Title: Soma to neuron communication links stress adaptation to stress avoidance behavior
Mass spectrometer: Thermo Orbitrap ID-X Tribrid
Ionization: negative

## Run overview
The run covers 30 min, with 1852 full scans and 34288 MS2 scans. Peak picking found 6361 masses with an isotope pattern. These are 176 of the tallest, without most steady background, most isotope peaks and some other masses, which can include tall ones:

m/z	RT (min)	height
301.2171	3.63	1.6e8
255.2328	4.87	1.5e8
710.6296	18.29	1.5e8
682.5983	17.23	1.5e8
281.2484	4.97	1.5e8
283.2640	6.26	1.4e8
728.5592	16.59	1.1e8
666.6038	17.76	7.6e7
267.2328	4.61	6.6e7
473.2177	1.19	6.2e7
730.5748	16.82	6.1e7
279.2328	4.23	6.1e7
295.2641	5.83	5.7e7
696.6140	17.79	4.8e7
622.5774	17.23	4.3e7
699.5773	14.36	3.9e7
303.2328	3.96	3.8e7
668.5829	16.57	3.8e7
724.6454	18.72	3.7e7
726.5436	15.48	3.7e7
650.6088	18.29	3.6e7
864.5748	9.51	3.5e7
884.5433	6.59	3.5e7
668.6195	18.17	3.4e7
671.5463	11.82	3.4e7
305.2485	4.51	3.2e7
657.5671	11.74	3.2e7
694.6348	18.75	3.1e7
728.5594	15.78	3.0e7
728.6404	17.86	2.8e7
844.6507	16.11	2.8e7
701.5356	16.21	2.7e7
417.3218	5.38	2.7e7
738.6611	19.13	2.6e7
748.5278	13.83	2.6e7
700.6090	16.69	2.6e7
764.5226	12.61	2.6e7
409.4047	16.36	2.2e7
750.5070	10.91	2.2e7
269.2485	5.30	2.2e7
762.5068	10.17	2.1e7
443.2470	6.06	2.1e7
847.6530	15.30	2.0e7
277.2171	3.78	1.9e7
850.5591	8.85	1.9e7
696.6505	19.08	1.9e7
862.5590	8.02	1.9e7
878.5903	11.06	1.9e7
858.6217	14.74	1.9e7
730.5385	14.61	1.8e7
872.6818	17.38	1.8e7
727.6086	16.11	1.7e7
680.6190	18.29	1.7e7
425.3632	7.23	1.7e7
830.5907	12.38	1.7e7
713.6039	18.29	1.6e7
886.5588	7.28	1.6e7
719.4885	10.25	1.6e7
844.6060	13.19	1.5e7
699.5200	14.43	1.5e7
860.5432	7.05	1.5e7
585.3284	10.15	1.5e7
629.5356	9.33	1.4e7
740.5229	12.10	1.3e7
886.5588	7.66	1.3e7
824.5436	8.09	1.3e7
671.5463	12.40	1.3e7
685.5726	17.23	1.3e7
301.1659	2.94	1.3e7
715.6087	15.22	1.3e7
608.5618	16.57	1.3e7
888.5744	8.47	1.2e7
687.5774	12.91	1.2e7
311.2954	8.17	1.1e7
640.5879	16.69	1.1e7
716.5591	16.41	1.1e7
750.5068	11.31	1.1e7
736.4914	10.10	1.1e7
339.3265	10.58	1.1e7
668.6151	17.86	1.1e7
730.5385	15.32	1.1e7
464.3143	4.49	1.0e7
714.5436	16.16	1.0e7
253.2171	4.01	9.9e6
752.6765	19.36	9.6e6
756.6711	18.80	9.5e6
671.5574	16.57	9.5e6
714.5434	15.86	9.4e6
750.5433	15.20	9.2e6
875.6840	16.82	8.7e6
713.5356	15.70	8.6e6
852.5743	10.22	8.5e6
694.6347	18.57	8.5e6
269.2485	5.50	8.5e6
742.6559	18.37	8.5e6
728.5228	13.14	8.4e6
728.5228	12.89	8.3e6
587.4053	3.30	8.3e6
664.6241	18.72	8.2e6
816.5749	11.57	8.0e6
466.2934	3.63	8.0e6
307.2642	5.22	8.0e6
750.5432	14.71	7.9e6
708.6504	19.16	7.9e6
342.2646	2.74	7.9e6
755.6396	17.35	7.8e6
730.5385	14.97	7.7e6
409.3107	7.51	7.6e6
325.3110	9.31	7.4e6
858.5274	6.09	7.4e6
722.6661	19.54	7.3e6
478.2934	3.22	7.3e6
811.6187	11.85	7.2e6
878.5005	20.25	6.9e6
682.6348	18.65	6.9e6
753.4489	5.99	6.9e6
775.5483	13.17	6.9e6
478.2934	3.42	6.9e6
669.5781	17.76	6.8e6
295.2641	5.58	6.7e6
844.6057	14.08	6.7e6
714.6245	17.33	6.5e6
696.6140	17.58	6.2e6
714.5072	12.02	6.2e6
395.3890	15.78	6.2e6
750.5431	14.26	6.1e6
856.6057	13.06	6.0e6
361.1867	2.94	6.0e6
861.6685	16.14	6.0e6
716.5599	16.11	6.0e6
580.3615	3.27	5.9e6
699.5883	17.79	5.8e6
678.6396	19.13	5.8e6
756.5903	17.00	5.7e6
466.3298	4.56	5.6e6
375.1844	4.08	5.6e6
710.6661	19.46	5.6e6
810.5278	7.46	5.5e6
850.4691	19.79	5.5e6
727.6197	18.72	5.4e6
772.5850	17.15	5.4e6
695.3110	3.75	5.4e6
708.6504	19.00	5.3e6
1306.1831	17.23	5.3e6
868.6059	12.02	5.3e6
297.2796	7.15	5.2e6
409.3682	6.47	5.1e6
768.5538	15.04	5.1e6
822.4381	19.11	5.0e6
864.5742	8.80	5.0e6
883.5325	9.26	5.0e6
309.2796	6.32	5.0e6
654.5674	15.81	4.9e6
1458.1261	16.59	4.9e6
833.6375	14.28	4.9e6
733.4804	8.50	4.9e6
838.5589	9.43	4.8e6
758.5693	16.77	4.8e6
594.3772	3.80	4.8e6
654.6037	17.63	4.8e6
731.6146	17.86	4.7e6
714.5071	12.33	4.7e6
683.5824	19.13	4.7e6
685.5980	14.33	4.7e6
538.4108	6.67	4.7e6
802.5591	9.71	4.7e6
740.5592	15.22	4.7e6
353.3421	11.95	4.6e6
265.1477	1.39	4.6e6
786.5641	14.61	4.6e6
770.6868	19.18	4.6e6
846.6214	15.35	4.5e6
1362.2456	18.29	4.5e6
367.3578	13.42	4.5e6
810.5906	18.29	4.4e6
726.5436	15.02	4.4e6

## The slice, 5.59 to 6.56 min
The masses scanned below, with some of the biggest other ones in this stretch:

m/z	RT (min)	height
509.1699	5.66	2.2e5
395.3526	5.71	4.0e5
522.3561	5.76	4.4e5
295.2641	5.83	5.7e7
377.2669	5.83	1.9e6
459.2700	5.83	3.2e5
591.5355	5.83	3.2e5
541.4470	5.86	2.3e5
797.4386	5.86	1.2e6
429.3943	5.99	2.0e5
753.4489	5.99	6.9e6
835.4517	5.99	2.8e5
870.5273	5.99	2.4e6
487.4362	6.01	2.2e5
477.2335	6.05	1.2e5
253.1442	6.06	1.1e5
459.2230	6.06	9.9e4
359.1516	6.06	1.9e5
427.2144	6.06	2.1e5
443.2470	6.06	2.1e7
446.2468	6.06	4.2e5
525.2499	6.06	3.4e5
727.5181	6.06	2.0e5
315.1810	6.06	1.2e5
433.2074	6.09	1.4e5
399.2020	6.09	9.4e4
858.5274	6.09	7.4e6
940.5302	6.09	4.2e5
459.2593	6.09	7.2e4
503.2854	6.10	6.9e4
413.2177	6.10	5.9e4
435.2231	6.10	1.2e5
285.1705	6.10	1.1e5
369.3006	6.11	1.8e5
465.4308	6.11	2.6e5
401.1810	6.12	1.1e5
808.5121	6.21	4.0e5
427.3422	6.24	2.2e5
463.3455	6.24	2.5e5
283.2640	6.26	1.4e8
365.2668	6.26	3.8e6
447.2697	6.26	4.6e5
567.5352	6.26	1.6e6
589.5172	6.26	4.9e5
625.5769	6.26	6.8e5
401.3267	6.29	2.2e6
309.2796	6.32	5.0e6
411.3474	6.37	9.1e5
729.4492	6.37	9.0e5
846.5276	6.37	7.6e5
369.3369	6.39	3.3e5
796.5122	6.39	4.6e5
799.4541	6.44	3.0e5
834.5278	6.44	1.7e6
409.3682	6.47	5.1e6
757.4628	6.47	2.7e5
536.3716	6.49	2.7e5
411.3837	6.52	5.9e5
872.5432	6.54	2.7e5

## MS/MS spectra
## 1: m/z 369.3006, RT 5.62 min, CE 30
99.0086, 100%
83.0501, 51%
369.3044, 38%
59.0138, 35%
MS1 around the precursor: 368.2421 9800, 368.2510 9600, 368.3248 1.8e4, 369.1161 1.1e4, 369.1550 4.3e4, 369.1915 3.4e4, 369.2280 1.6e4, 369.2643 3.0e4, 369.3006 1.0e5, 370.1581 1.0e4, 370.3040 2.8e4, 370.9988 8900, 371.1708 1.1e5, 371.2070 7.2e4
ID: Ion C22H41O4-, likely [M-H]- of C22H42O4; structure open. (p = 0.98).
Assigned peaks:
- 59.0138 C2H3O2-
- 83.0501 C5H7O-
- 99.0086 C4H3O3-
- 369.3044 C22H41O4- (precursor)
Structure candidates for C22H42O4 [M-H]-, most likely first:
- 4-octadecoxy-4-oxobutanoic acid, CCCCCCCCCCCCCCCCCCOC(=O)CCC(=O)O, p=12%
- 4-(16-methylheptadecoxy)-4-oxobutanoic acid, CC(C)CCCCCCCCCCCCCCCOC(=O)CCC(=O)O, p=4%
- Di(2-ethylhexyl) adipate, CCCCC(CC)COC(=O)CCCCC(=O)OCC(CC)CCCC, p=3%
- not listed, p=81%

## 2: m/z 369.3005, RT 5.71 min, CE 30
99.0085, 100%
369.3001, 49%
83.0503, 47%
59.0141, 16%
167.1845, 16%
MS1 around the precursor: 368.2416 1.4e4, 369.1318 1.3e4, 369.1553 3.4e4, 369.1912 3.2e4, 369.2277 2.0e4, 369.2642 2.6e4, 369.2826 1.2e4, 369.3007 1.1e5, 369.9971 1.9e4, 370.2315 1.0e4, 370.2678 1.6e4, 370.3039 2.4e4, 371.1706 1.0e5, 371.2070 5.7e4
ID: Ion C22H41O4-, likely [M-H]- of C22H42O4; structure open. (p = 0.97).
Assigned peaks:
- 59.0141 C2H3O2-
- 83.0503 C5H7O-
- 99.0085 C4H3O3-
- 369.3001 C22H41O4- (precursor)
Structure candidates for C22H42O4 [M-H]-, most likely first:
- 4-octadecoxy-4-oxobutanoic acid, CCCCCCCCCCCCCCCCCCOC(=O)CCC(=O)O, p=12%
- 4-(16-methylheptadecoxy)-4-oxobutanoic acid, CC(C)CCCCCCCCCCCCCCCOC(=O)CCC(=O)O, p=4%
- Di(2-ethylhexyl) adipate, CCCCC(CC)COC(=O)CCCCC(=O)OCC(CC)CCCC, p=3%
- not listed, p=81%

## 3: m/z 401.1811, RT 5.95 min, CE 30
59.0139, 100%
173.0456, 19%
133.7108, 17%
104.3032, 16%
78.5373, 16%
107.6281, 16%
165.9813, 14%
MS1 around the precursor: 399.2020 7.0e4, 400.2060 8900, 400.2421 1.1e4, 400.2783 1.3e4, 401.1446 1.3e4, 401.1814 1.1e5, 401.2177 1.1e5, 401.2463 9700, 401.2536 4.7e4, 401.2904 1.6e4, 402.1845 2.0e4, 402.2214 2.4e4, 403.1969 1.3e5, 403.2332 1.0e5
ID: Tentative composition C19H29O9-. (p = 0.58) The spectrum may be mixed.
Assigned peaks:
- 59.0139 C2H3O2-
- 173.0456 C7H9O5-

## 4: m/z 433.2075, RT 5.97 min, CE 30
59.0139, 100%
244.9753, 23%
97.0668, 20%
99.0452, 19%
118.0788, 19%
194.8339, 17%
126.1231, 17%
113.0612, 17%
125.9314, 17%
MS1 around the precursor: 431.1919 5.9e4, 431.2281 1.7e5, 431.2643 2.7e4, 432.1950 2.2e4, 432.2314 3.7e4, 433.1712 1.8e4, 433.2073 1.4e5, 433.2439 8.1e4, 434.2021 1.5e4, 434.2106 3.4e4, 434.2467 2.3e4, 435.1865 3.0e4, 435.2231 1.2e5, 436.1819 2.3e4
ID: Ion formula C20H33O10-; adduct and structure open. A better scan would help confirm this. (p = 0.92).
Assigned peaks:
- 59.0139 C2H3O2-
- 97.0668 C6H9O-
- 99.0452 C5H7O2-
- 113.0612 C6H9O2-
- 118.0788 C9H10-•

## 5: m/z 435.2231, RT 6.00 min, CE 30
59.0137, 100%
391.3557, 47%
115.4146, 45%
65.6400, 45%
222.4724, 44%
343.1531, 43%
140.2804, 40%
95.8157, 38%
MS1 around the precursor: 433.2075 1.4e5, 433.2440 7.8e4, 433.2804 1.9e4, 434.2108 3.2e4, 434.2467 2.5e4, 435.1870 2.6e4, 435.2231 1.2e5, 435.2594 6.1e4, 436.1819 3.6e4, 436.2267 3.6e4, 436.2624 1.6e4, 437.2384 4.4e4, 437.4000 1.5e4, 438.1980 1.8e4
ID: Tentative composition C20H35O10-. A better scan would help confirm this. Some main peaks are unassigned, so the spectrum may be mixed.

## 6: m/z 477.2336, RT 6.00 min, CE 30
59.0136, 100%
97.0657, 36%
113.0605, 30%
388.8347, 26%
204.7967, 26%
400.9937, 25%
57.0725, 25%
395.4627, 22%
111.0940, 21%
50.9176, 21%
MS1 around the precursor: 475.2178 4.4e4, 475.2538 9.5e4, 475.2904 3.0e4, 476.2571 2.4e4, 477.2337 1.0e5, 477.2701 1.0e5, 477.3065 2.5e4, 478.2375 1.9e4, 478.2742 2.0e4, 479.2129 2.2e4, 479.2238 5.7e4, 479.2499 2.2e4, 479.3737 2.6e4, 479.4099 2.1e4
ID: Tentative composition C22H37O11-. A better scan would help confirm this. Some main peaks are unassigned, so the spectrum may be mixed. The spectrum may be mixed.

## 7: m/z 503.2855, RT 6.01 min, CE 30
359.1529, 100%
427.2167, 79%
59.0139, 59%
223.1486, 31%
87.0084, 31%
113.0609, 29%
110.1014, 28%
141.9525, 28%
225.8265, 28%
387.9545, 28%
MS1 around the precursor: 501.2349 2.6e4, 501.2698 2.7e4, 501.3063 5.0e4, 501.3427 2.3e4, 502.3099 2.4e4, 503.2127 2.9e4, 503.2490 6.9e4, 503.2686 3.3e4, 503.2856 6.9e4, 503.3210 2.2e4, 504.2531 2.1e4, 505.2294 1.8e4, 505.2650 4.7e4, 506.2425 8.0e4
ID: Tentative composition C25H43O10-. This ion alone may not settle the call. Some main peaks are unassigned, so the spectrum may be mixed. The spectrum may be mixed.

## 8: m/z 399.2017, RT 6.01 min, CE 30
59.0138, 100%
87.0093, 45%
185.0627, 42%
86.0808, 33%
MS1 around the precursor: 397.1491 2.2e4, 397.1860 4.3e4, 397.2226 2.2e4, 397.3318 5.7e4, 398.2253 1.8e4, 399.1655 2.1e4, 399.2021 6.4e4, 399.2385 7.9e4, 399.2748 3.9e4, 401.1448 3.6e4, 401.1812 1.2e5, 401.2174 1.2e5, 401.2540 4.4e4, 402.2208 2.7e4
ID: Ion formula C20H31O8-; adduct and structure open. (p = 0.91).
Assigned peaks:
- 59.0138 C2H3O2-
- 87.0093 C3H3O3-

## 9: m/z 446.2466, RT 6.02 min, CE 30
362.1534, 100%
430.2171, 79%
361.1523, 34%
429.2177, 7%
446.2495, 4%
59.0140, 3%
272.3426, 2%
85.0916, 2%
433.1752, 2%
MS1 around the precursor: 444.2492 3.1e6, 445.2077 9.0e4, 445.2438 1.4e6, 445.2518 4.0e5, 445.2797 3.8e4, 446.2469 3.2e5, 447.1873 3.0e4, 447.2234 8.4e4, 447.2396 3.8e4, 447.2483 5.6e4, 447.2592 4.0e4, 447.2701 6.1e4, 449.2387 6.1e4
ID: Tentative composition C22H37O9-. The selected precursor is its M+1 isotope peak.

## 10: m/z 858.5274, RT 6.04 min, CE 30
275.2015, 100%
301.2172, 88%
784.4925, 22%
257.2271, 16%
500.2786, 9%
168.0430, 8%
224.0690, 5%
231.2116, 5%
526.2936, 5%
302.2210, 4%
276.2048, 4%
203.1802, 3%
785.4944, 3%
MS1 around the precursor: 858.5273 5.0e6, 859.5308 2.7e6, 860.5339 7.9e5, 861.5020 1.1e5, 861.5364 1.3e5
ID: [M+CH3COO]- of PC 18:4_20:5, C46H74NO8P (rule-based lipid annotation).
Assigned peaks:
- 168.0430 C4H11NO4P-
- 224.0690 C7H15NO5P-
- 231.2116 C17H27-
- 257.2271 C19H29-
- 275.2015 C18H27O2-
- 301.2172 C20H29O2-
- 500.2786 C25H43NO7P-
- 526.2936 C27H45NO7P-
- 784.4925 C45H71NO8P- (C3H6O2 lost)

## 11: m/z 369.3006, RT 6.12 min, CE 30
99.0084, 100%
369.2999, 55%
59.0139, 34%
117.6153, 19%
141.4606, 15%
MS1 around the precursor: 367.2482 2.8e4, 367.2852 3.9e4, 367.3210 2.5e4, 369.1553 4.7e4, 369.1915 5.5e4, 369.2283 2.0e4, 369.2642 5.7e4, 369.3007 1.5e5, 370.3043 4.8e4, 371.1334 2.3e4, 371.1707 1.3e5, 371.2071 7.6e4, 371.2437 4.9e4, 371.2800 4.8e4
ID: Ion C22H41O4-, likely [M-H]- of C22H42O4; structure open. (p = 0.92) The spectrum may be mixed.
Assigned peaks:
- 59.0139 C2H3O2-
- 99.0084 C4H3O3-
- 369.2999 C22H41O4- (precursor)
Structure candidates for C22H42O4 [M-H]-, most likely first:
- 4-octadecoxy-4-oxobutanoic acid, CCCCCCCCCCCCCCCCCCOC(=O)CCC(=O)O, p=30%
- 4-(16-methylheptadecoxy)-4-oxobutanoic acid, CC(C)CCCCCCCCCCCCCCCOC(=O)CCC(=O)O, p=9%
- not listed, p=61%

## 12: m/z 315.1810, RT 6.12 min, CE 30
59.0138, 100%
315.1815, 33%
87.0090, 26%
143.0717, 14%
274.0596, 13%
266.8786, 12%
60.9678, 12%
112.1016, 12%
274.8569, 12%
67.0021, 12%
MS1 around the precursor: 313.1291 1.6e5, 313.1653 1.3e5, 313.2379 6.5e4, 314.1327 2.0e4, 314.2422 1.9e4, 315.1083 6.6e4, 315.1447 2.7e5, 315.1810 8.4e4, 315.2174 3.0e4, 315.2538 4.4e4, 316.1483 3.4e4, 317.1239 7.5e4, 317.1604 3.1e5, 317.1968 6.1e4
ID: Ion formula C16H27O6-; adduct and structure open. A better scan would help confirm this. (p = 0.97) The spectrum may be mixed.
Assigned peaks:
- 59.0138 C2H3O2-
- 87.0090 C3H3O3-
- 143.0717 C7H11O3- (C9H16O3 lost)
- 315.1815 C16H27O6- (precursor)

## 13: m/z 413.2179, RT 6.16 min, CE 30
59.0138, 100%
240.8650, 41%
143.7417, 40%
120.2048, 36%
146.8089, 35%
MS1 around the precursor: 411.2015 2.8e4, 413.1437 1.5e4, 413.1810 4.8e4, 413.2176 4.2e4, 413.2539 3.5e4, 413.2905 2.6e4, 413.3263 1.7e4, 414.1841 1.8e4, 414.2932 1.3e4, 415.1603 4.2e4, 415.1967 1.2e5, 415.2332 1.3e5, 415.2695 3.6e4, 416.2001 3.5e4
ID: Ion formula C21H33O8-; adduct and structure open. A better scan would help confirm this. Some main peaks are unassigned, so the spectrum may be mixed. The spectrum may be mixed.

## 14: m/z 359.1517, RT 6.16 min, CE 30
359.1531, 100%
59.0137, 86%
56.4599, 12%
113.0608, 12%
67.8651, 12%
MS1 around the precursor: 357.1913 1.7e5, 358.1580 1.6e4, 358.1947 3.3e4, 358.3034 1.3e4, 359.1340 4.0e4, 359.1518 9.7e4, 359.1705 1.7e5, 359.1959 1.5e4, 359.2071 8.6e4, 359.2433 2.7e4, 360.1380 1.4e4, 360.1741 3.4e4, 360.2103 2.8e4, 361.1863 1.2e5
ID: Tentative composition C17H25O8-. The selected precursor is its M+2 isotope peak. (p = 0.70) The spectrum may be mixed.

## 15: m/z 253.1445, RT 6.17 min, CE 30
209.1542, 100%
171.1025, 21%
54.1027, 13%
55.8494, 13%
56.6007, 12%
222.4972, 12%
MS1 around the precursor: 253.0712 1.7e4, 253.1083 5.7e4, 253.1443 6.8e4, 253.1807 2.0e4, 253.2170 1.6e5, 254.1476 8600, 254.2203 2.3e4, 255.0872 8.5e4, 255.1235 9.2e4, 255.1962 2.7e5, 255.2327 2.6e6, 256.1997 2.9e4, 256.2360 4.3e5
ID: Ion C14H21O4-, likely [M-H]- of C14H22O4; structure open. (p = 0.79) The spectrum may be mixed.
Assigned peaks:
- 171.1025 C9H15O3- (C5H6O lost)
- 209.1542 C13H21O2- (CO2 lost)
Structure candidates for C14H22O4 [M-H]-, most likely first:
- C=C1C(=O)OC(CCCCCCCC)C1C(=O)O, p=14%
- not listed, p=86%

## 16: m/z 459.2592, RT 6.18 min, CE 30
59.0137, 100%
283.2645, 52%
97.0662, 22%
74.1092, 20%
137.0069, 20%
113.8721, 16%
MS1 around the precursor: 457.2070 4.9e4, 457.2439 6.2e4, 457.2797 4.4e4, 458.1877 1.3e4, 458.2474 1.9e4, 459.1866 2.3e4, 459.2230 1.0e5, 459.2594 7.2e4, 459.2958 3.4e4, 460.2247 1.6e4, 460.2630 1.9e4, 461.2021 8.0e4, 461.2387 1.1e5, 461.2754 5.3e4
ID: Tentative composition C23H39O9-. (p = 0.65) The spectrum may be mixed.
Assigned peaks:
- 59.0137 C2H3O2-
- 97.0662 C6H9O-
- 283.2645 C18H35O2- (C5H4O7 lost)

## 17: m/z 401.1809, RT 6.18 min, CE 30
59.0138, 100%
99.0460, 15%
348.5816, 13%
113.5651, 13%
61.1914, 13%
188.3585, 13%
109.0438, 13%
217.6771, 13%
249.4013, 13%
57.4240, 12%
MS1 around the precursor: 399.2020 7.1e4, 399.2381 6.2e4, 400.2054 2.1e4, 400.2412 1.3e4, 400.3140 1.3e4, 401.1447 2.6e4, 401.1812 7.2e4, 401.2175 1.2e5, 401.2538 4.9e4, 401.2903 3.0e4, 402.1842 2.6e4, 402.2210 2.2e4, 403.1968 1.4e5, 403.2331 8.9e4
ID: Tentative composition C19H29O9-. (p = 0.85) The spectrum may be mixed.
Assigned peaks:
- 59.0138 C2H3O2-
- 99.0460 C5H7O2-

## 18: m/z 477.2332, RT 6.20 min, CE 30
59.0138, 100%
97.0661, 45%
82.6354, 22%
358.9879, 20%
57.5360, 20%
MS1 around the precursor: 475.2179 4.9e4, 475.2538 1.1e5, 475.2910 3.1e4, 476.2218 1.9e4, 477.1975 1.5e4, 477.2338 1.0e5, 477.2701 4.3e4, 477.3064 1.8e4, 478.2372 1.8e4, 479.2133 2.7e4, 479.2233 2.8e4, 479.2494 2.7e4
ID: Tentative composition C22H37O11-. (p = 0.72).
Assigned peaks:
- 59.0138 C2H3O2-
- 97.0661 C6H9O-

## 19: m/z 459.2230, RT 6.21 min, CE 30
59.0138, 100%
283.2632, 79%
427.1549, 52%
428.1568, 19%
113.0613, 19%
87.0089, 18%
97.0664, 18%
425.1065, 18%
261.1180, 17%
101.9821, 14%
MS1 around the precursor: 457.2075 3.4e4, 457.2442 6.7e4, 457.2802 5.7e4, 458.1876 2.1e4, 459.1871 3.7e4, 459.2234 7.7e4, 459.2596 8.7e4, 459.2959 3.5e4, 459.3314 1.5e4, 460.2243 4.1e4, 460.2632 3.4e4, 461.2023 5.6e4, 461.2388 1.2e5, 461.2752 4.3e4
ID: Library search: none. Formula: undetermined. The spectrum may be mixed.

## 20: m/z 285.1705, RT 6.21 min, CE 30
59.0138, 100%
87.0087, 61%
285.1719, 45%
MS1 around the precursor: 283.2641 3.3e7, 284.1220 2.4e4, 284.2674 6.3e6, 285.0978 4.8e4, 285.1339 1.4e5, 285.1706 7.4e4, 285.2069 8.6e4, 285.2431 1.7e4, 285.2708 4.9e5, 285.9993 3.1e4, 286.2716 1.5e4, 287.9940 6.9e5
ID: Ion formula C15H25O5-; adduct and structure open. (p = 0.93).
Assigned peaks:
- 59.0138 C2H3O2-
- 87.0087 C3H3O3- (C12H22O2 lost)
- 285.1719 C15H25O5- (precursor)

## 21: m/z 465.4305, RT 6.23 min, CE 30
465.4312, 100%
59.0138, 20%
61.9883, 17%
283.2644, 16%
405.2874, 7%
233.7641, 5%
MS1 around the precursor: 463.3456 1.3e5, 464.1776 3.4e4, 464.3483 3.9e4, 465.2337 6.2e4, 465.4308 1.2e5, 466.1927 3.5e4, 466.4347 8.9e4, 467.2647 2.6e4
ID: Tentative composition C30H57O3-. (p = 0.62).
Assigned peaks:
- 59.0138 C2H3O2-
- 283.2644 C18H35O2- (C12H22O lost)
- 465.4312 C30H57O3- (precursor)

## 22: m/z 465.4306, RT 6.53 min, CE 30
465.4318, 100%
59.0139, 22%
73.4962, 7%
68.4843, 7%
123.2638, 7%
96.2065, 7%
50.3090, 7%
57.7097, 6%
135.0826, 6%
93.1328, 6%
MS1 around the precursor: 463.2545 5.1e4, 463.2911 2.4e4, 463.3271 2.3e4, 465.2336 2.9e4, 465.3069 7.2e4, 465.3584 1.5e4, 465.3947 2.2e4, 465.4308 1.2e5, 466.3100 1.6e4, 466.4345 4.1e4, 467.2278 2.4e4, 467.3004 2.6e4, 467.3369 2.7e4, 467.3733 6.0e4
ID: Tentative composition C30H57O3-. A better scan would help confirm this. The spectrum may be mixed.

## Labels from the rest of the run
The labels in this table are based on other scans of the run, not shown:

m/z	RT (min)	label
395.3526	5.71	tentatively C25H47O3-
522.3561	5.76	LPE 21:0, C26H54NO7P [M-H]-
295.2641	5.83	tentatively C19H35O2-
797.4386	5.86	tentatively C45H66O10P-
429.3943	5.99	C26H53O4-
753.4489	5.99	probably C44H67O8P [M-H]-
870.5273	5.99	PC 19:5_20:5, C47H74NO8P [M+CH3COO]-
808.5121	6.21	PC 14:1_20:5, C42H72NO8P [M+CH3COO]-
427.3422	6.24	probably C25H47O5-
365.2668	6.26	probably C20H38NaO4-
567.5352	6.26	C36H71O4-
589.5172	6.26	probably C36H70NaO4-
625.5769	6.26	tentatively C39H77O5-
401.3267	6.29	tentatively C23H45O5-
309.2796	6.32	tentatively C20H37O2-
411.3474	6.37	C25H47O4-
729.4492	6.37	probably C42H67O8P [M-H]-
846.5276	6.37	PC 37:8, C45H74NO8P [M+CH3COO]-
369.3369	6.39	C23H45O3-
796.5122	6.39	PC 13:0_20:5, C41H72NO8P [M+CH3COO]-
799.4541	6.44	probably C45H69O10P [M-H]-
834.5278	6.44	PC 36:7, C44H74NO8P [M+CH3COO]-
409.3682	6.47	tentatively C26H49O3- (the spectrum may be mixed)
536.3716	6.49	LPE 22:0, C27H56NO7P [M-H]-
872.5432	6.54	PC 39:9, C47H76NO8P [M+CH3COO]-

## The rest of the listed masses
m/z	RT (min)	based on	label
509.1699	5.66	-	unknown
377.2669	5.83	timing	probably [M-H+CH3COONa]- of the molecule that gives 295.2641 (tentatively C19H36O2)
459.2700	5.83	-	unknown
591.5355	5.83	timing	probably [2M-H]- of the molecule that gives 295.2641 (tentatively C19H36O2)
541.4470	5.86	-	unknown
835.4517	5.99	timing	probably [M-H+CH3COONa]- of the molecule that gives 753.4489 (C44H67O8P)
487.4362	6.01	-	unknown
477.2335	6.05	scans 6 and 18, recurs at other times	tentatively C22H37O11- (the spectrum may be mixed) (perhaps background, or a peak's tail)
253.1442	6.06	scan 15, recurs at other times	probably C14H22O4 [M-H]- (the spectrum may be mixed) (perhaps background, or a peak's tail)
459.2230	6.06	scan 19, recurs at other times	unknown (perhaps background, or a peak's tail)
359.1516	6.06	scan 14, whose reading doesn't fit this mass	unknown
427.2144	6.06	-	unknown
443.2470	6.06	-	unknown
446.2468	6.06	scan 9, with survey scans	probably an isotope peak of 443.2470
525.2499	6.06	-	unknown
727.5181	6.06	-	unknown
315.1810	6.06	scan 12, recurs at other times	probably C16H27O6- (the spectrum may be mixed) (perhaps background, or a peak's tail)
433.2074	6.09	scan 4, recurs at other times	probably C20H33O10- (perhaps background, or a peak's tail)
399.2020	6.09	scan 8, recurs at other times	C20H31O8- (perhaps background, or a peak's tail)
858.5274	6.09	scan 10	PC 18:4_20:5, C46H74NO8P [M+CH3COO]-
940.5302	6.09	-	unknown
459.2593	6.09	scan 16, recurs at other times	tentatively C23H39O9- (the spectrum may be mixed) (perhaps background, or a peak's tail)
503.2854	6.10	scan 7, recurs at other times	tentatively C25H43O10- (the spectrum may be mixed) (perhaps background, or a peak's tail)
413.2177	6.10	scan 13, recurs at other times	probably C21H33O8- (the spectrum may be mixed) (perhaps background, or a peak's tail)
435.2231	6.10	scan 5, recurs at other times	tentatively C20H35O10- (the spectrum may be mixed) (perhaps background, or a peak's tail)
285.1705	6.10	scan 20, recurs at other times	C15H25O5- (perhaps background, or a peak's tail)
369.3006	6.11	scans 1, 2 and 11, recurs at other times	probably C22H42O4 [M-H]- (perhaps background, or a peak's tail)
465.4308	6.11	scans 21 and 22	tentatively C30H57O3-
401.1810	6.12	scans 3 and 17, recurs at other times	tentatively C19H29O9- (the spectrum may be mixed) (perhaps background, or a peak's tail)
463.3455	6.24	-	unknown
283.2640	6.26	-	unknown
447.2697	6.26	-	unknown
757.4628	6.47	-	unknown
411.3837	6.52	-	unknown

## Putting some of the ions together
- At 5.83 min, 3 masses probably come from one molecule, C19H36O2: 295.2641 [M-H]-, 377.2669 [M-H+CH3COONa]- and 591.5355 [2M-H]-.
- At 5.99 min, 2 masses probably come from one molecule, C44H67O8P: 753.4489 [M-H]- and 835.4517 [M-H+CH3COONa]-.